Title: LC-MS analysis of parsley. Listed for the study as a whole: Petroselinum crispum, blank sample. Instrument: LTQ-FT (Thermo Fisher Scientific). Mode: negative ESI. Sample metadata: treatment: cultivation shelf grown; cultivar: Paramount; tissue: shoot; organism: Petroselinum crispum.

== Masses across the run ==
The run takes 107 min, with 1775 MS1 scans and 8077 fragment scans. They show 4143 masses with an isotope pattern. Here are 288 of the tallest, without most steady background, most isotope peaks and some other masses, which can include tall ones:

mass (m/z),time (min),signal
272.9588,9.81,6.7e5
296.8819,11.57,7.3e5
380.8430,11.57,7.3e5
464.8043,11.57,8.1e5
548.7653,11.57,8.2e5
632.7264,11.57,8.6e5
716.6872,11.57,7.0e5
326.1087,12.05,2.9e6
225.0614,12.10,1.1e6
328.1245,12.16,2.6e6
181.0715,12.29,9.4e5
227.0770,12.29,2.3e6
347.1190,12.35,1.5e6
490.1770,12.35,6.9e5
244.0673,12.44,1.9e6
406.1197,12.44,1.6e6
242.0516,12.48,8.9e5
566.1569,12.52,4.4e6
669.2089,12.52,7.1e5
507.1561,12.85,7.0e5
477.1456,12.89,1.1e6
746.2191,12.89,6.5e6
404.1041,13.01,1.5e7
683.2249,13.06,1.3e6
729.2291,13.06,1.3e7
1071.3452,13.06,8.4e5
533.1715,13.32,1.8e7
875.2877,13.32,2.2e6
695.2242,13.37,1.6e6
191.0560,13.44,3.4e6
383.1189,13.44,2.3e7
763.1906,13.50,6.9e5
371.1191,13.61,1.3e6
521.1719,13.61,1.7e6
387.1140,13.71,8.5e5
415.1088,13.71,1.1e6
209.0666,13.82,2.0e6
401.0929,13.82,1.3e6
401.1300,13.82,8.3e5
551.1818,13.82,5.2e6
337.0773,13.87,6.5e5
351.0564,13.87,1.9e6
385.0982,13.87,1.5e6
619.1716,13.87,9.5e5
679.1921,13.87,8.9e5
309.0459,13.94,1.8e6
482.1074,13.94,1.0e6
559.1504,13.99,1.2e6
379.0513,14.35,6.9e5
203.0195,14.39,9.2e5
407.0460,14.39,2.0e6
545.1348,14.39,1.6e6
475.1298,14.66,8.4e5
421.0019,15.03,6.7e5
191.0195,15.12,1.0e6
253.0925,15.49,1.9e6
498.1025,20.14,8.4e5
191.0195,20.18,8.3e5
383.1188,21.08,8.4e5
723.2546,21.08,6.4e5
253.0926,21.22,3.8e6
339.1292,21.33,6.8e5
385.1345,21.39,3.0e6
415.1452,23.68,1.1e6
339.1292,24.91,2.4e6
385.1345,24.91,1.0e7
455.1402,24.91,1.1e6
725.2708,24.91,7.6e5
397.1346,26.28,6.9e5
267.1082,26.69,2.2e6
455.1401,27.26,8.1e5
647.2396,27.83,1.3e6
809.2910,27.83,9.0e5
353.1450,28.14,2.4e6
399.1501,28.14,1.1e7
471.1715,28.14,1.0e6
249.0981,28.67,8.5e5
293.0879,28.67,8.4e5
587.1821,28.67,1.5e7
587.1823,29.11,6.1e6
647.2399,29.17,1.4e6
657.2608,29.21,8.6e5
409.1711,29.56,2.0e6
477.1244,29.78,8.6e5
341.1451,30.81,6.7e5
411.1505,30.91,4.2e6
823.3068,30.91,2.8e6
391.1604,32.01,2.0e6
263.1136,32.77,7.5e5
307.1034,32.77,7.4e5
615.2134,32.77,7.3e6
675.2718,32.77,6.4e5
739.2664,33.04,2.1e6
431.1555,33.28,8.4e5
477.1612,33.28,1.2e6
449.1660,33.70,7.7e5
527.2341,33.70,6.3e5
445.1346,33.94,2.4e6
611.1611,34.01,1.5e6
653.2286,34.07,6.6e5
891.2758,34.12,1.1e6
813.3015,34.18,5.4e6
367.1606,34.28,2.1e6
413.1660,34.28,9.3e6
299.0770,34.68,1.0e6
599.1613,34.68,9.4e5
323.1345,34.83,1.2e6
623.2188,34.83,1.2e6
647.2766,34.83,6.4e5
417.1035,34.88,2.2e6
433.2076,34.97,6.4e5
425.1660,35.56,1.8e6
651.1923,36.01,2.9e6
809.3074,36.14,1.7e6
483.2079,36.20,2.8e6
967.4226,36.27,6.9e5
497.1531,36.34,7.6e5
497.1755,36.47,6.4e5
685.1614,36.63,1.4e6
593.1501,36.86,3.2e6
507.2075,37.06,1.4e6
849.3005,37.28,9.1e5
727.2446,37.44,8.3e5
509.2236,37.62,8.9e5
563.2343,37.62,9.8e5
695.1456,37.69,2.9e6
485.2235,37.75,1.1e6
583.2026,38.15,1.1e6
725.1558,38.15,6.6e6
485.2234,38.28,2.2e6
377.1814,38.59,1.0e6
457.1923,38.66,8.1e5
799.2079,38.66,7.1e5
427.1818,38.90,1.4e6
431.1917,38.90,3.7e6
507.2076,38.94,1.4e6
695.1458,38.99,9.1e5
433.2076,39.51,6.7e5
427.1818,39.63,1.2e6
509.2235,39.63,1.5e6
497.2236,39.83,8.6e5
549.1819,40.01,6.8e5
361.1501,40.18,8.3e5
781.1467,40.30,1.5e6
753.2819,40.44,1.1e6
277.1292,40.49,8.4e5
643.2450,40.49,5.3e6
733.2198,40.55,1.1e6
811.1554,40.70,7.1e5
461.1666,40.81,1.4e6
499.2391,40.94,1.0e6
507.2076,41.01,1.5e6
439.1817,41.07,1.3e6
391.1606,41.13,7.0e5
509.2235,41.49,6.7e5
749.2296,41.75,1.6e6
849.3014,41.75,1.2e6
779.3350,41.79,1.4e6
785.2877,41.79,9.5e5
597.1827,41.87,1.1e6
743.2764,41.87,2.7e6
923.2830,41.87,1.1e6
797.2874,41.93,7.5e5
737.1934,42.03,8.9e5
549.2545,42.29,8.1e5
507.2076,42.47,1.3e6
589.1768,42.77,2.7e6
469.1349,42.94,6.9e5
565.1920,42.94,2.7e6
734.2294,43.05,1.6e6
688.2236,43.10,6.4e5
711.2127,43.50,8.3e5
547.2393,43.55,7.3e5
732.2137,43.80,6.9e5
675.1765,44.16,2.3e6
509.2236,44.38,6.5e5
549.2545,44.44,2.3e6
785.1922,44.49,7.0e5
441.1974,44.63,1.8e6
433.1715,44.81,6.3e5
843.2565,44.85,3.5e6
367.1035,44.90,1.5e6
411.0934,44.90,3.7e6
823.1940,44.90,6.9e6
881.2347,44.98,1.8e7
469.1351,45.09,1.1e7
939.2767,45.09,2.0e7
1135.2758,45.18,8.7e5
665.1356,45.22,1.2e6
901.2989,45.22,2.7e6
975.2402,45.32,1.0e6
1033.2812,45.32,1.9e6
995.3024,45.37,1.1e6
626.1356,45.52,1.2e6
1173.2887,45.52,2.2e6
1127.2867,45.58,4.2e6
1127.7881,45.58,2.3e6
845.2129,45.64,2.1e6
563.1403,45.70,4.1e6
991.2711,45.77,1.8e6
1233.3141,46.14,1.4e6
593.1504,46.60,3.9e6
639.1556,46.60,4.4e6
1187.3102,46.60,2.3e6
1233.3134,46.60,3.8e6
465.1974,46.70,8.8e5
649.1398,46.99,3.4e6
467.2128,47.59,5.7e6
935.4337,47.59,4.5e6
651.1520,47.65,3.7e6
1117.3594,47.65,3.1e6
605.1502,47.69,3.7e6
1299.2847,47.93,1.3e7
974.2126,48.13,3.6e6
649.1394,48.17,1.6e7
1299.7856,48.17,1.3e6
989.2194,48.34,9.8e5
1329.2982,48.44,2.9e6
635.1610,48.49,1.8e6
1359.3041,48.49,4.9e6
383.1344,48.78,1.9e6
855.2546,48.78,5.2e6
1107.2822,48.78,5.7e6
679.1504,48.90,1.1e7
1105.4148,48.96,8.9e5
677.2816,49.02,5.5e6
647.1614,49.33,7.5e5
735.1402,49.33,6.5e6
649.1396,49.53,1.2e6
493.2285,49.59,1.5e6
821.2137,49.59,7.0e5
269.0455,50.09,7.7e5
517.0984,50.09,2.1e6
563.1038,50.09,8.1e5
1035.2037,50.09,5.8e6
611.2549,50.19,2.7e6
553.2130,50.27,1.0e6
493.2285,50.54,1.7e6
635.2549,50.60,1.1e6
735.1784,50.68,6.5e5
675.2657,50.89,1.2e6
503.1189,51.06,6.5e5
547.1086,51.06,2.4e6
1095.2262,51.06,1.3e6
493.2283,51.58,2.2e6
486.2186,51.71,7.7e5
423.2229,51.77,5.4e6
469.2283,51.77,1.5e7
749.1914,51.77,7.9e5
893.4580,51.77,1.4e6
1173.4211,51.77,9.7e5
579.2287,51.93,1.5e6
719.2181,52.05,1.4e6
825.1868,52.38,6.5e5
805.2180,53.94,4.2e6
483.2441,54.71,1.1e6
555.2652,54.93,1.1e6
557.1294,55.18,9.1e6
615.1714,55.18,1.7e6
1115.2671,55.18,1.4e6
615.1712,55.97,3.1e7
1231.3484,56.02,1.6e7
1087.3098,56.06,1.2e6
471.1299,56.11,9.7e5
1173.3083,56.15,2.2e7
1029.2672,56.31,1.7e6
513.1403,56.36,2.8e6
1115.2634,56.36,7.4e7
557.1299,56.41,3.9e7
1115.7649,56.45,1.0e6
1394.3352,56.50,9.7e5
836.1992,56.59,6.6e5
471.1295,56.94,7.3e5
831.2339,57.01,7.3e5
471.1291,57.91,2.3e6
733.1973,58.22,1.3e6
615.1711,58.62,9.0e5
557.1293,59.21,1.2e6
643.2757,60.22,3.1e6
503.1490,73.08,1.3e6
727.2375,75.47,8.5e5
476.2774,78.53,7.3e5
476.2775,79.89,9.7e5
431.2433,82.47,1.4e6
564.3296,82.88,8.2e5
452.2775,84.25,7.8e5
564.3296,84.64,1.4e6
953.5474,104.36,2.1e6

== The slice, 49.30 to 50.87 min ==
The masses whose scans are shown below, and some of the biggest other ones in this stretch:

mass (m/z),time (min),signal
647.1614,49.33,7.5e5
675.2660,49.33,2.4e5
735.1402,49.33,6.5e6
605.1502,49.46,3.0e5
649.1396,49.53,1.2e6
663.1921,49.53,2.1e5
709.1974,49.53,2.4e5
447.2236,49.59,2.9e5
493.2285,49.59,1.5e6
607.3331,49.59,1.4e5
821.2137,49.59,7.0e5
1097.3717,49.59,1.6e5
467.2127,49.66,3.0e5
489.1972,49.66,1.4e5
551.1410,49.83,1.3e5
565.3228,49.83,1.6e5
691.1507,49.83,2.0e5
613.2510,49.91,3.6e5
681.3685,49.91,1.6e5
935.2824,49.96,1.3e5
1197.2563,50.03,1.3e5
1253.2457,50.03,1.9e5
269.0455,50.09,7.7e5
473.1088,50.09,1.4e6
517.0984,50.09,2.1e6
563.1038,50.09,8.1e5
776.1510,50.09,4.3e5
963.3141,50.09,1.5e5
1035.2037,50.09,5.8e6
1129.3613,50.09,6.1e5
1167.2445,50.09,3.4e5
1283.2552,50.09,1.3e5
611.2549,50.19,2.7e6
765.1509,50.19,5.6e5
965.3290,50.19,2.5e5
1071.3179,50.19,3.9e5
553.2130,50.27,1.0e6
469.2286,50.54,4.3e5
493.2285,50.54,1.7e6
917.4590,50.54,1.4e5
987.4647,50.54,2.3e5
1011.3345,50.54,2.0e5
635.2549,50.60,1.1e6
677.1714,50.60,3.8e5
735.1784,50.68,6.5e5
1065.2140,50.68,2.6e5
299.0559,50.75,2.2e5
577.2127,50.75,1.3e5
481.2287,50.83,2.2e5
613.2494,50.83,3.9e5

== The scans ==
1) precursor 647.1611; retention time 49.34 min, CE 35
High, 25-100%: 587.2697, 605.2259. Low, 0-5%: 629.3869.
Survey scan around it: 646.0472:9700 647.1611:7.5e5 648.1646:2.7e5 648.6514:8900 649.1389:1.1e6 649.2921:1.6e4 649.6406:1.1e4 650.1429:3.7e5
Ion formula C30H31O16-; adduct and structure open. A better scan would help confirm this. Some main peaks are unassigned, so the spectrum may be mixed.

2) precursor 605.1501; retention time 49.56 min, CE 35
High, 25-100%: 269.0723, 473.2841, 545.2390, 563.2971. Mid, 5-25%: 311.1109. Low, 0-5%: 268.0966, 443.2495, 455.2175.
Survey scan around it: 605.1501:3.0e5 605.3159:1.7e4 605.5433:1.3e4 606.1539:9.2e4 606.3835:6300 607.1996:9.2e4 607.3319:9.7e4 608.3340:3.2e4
Best ion formula, uncertain: C28H29O15-. Some main peaks are unassigned, so the spectrum may be mixed.

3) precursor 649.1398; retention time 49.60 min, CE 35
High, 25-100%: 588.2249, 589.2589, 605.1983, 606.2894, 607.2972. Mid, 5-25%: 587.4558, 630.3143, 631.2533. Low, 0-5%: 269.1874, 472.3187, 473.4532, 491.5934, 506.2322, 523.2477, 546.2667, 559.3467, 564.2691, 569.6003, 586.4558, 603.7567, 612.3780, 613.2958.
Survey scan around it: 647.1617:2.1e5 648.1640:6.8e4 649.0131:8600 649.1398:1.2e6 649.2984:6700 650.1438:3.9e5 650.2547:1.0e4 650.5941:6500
Best ion formula, uncertain: C29H29O17-. A better scan would help confirm this. Some main peaks are unassigned, so the spectrum may be mixed.

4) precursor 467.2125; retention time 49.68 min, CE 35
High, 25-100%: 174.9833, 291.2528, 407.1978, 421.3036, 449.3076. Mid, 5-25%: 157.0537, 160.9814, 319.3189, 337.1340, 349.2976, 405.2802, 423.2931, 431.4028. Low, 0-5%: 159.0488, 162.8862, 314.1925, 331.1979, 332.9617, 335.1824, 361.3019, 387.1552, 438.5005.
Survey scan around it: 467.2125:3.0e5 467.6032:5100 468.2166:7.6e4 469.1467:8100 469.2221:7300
Best ion formula, uncertain: C20H35O12-. A better scan would help confirm this. Some main peaks are unassigned, so the spectrum may be mixed.

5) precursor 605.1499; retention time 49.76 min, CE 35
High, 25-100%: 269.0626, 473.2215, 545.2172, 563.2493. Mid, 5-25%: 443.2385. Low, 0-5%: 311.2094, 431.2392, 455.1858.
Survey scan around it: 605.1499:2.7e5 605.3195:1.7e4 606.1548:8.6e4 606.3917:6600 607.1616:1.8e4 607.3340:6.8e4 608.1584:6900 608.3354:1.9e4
Best ion formula, uncertain: C28H29O15-. A better scan would help confirm this. Some main peaks are unassigned, so the spectrum may be mixed.

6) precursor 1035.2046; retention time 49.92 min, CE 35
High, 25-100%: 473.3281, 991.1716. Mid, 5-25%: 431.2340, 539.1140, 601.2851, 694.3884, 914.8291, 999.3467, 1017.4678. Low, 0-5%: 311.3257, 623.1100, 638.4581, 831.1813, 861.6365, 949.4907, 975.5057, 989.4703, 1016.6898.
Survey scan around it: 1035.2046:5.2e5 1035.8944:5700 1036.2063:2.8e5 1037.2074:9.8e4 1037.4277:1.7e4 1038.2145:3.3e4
Best ion formula, uncertain: C48H43O26-. A better scan would help confirm this. Some main peaks are unassigned, so the spectrum may be mixed.

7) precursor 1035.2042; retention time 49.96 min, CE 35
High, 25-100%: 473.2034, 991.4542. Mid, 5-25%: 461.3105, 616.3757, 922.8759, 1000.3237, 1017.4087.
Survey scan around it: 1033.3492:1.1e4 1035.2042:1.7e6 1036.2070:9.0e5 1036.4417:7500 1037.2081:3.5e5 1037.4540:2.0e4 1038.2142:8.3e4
Best ion formula, uncertain: C48H43O26-.

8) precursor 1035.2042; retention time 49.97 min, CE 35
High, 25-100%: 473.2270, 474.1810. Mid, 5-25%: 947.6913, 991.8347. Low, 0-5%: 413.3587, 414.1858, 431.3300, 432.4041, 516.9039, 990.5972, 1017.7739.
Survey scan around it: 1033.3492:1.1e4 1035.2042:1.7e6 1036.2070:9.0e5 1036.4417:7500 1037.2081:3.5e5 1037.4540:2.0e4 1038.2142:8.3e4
Best ion formula, uncertain: C48H43O26-. A better scan would help confirm this. Estimated probability 0.80.
Peak assignments: 473.2270 C37H29-

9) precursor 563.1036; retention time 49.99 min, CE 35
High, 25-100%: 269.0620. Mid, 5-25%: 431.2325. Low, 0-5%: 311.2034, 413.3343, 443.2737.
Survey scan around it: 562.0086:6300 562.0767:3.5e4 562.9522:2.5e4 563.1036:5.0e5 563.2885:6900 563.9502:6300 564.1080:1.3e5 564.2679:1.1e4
Tentative formulas, best first: C25H23O15- 0.67.

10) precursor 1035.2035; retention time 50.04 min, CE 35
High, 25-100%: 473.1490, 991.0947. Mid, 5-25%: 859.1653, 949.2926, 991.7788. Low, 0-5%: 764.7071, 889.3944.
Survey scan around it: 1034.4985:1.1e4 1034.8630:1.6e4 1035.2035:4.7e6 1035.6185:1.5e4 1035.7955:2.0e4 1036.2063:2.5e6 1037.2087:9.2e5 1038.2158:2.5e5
Best ion formula, uncertain: C48H43O26-.

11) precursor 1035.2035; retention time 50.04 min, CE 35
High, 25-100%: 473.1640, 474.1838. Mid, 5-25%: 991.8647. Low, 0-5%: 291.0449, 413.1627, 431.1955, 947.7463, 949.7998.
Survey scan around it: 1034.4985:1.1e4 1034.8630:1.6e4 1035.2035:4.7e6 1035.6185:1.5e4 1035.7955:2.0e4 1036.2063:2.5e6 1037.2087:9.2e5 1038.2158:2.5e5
Best ion formula, uncertain: C48H43O26-. A better scan would help confirm this.

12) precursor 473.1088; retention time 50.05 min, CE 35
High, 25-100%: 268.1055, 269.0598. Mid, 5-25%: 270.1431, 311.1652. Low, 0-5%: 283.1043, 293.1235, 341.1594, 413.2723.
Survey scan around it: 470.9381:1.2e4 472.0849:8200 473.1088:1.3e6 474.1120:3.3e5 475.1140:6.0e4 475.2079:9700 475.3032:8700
Ion formula C23H21O11-; adduct and structure open. A better scan would help confirm this. Some main peaks are unassigned, so the spectrum may be mixed.

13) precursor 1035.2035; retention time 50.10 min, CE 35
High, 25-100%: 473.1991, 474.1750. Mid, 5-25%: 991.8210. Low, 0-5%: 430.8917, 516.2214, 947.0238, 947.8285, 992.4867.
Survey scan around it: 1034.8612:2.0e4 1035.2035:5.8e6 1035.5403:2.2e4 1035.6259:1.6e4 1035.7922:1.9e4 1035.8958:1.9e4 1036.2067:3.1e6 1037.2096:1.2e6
Best ion formula, uncertain: C48H43O26-. A better scan would help confirm this. Estimated probability 0.80.
Peak assignments: 473.1991 C29H29O6-

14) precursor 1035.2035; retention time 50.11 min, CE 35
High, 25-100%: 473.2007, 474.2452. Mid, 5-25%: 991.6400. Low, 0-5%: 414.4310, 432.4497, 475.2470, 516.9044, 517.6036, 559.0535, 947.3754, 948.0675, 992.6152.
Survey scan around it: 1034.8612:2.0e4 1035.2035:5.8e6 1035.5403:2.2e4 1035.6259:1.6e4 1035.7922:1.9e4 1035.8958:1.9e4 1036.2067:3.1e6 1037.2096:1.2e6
Best ion formula, uncertain: C48H43O26-. A better scan would help confirm this.

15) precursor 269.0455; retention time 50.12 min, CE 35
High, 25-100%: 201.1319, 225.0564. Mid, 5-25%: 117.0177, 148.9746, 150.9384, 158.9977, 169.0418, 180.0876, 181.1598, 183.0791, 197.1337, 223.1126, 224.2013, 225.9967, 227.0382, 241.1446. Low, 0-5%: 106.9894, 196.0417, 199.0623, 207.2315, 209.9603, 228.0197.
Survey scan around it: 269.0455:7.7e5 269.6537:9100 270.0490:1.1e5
Ion C15H9O5-, likely [M-H]- of C15H10O5; structure open.

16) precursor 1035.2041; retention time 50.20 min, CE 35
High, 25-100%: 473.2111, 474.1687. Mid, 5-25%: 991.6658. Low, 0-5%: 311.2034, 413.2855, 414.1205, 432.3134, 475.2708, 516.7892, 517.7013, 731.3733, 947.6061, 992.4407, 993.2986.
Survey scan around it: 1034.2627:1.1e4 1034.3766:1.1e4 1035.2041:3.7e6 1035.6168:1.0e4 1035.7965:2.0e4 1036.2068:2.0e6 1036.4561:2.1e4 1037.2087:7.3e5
Best ion formula, uncertain: C48H43O26-. A better scan would help confirm this. Estimated probability 0.76.
Peak assignments: 474.1687 C28H26O7-•; 473.2111 C33H29O3-

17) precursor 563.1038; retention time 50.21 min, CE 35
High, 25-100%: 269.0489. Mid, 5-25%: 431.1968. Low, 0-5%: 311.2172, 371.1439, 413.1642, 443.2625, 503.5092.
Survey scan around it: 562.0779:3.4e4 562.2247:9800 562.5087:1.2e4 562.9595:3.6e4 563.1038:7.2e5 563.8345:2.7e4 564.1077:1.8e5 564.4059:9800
Best ion formula, uncertain: C25H23O15-. A better scan would help confirm this.

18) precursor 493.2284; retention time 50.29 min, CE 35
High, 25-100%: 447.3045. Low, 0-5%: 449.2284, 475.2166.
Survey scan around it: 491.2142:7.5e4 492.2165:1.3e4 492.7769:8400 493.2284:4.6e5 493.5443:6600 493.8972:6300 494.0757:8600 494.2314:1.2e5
Ion formula C22H37O12-; adduct and structure open. A better scan would help confirm this. Some main peaks are unassigned, so the spectrum may be mixed.

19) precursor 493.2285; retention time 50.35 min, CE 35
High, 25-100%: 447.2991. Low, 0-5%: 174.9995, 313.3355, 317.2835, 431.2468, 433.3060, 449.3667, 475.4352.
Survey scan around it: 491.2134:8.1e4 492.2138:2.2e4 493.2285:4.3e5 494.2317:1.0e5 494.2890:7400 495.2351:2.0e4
Ion formula C22H37O12-; adduct and structure open. A better scan would help confirm this. Some main peaks are unassigned, so the spectrum may be mixed.

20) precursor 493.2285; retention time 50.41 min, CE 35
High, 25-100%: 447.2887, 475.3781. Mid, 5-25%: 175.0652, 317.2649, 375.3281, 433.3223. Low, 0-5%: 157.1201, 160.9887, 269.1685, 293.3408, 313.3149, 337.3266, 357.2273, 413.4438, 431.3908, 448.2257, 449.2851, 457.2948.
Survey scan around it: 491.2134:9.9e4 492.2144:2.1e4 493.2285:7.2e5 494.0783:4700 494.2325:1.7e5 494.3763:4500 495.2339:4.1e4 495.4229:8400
Ion formula C22H37O12-; adduct and structure open. A better scan would help confirm this. Some main peaks are unassigned, so the spectrum may be mixed.

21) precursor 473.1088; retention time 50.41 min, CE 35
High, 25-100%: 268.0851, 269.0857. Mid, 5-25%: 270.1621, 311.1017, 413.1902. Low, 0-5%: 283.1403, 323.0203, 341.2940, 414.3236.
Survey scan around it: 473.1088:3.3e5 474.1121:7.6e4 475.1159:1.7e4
Ion formula C23H21O11-; adduct and structure open. A better scan would help confirm this.

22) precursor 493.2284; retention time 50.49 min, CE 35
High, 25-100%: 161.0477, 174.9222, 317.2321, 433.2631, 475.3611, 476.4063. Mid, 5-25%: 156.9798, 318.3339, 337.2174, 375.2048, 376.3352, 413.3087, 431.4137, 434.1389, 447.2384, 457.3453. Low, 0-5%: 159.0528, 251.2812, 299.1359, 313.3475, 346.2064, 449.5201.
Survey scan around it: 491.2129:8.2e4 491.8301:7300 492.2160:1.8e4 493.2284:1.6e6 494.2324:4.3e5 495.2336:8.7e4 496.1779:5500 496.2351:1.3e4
Ion formula C22H37O12-; adduct and structure open. A better scan would help confirm this. Some main peaks are unassigned, so the spectrum may be mixed.

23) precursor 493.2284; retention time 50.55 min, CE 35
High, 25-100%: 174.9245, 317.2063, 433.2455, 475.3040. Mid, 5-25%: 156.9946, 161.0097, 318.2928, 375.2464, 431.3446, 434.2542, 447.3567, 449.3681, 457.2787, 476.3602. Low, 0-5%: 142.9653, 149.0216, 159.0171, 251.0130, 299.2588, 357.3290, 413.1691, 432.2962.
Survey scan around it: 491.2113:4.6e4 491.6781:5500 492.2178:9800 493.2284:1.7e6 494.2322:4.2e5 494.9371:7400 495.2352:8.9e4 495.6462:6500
Ion formula C22H37O12-; adduct and structure open. A better scan would help confirm this. Some main peaks are unassigned, so the spectrum may be mixed.

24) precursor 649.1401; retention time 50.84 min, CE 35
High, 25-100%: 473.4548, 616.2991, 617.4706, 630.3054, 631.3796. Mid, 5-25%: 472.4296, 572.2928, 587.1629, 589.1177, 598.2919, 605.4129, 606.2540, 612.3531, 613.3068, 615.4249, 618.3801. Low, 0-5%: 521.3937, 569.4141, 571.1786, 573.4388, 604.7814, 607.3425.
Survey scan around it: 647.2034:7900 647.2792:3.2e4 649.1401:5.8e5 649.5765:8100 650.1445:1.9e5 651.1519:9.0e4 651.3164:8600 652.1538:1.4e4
Best ion formula, uncertain: C29H29O17-. Some main peaks are unassigned, so the spectrum may be mixed.

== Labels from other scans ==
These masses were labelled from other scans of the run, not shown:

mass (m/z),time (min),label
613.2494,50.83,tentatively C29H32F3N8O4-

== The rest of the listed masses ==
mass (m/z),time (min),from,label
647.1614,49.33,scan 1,probably C30H31O16- (the spectrum may be mixed)
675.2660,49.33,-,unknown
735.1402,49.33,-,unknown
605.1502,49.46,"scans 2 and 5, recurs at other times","tentatively C28H29O15- (the spectrum may be mixed) (perhaps background, or a peak's tail)"
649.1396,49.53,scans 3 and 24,tentatively C29H29O17- (the spectrum may be mixed)
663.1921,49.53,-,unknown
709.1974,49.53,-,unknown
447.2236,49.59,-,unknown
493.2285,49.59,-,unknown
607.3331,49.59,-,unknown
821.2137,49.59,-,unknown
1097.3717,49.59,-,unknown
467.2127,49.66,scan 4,tentatively C20H35O12- (the spectrum may be mixed)
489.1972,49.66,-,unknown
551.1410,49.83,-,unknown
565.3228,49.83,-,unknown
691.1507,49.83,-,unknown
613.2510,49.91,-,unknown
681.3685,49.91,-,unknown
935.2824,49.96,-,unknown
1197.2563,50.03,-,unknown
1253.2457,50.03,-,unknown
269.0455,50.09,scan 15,probably C15H10O5 [M-H]-
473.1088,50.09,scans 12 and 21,probably C23H21O11- (the spectrum may be mixed)
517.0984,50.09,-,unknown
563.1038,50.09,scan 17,tentatively C25H23O15-
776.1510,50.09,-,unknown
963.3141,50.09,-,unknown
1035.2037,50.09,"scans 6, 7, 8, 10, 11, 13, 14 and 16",tentatively C48H43O26- (the spectrum may be mixed)
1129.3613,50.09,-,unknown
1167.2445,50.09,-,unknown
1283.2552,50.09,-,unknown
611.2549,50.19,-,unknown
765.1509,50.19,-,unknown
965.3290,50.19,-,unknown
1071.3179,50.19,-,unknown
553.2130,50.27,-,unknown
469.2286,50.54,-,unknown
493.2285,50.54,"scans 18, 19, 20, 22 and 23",probably C22H37O12- (the spectrum may be mixed)
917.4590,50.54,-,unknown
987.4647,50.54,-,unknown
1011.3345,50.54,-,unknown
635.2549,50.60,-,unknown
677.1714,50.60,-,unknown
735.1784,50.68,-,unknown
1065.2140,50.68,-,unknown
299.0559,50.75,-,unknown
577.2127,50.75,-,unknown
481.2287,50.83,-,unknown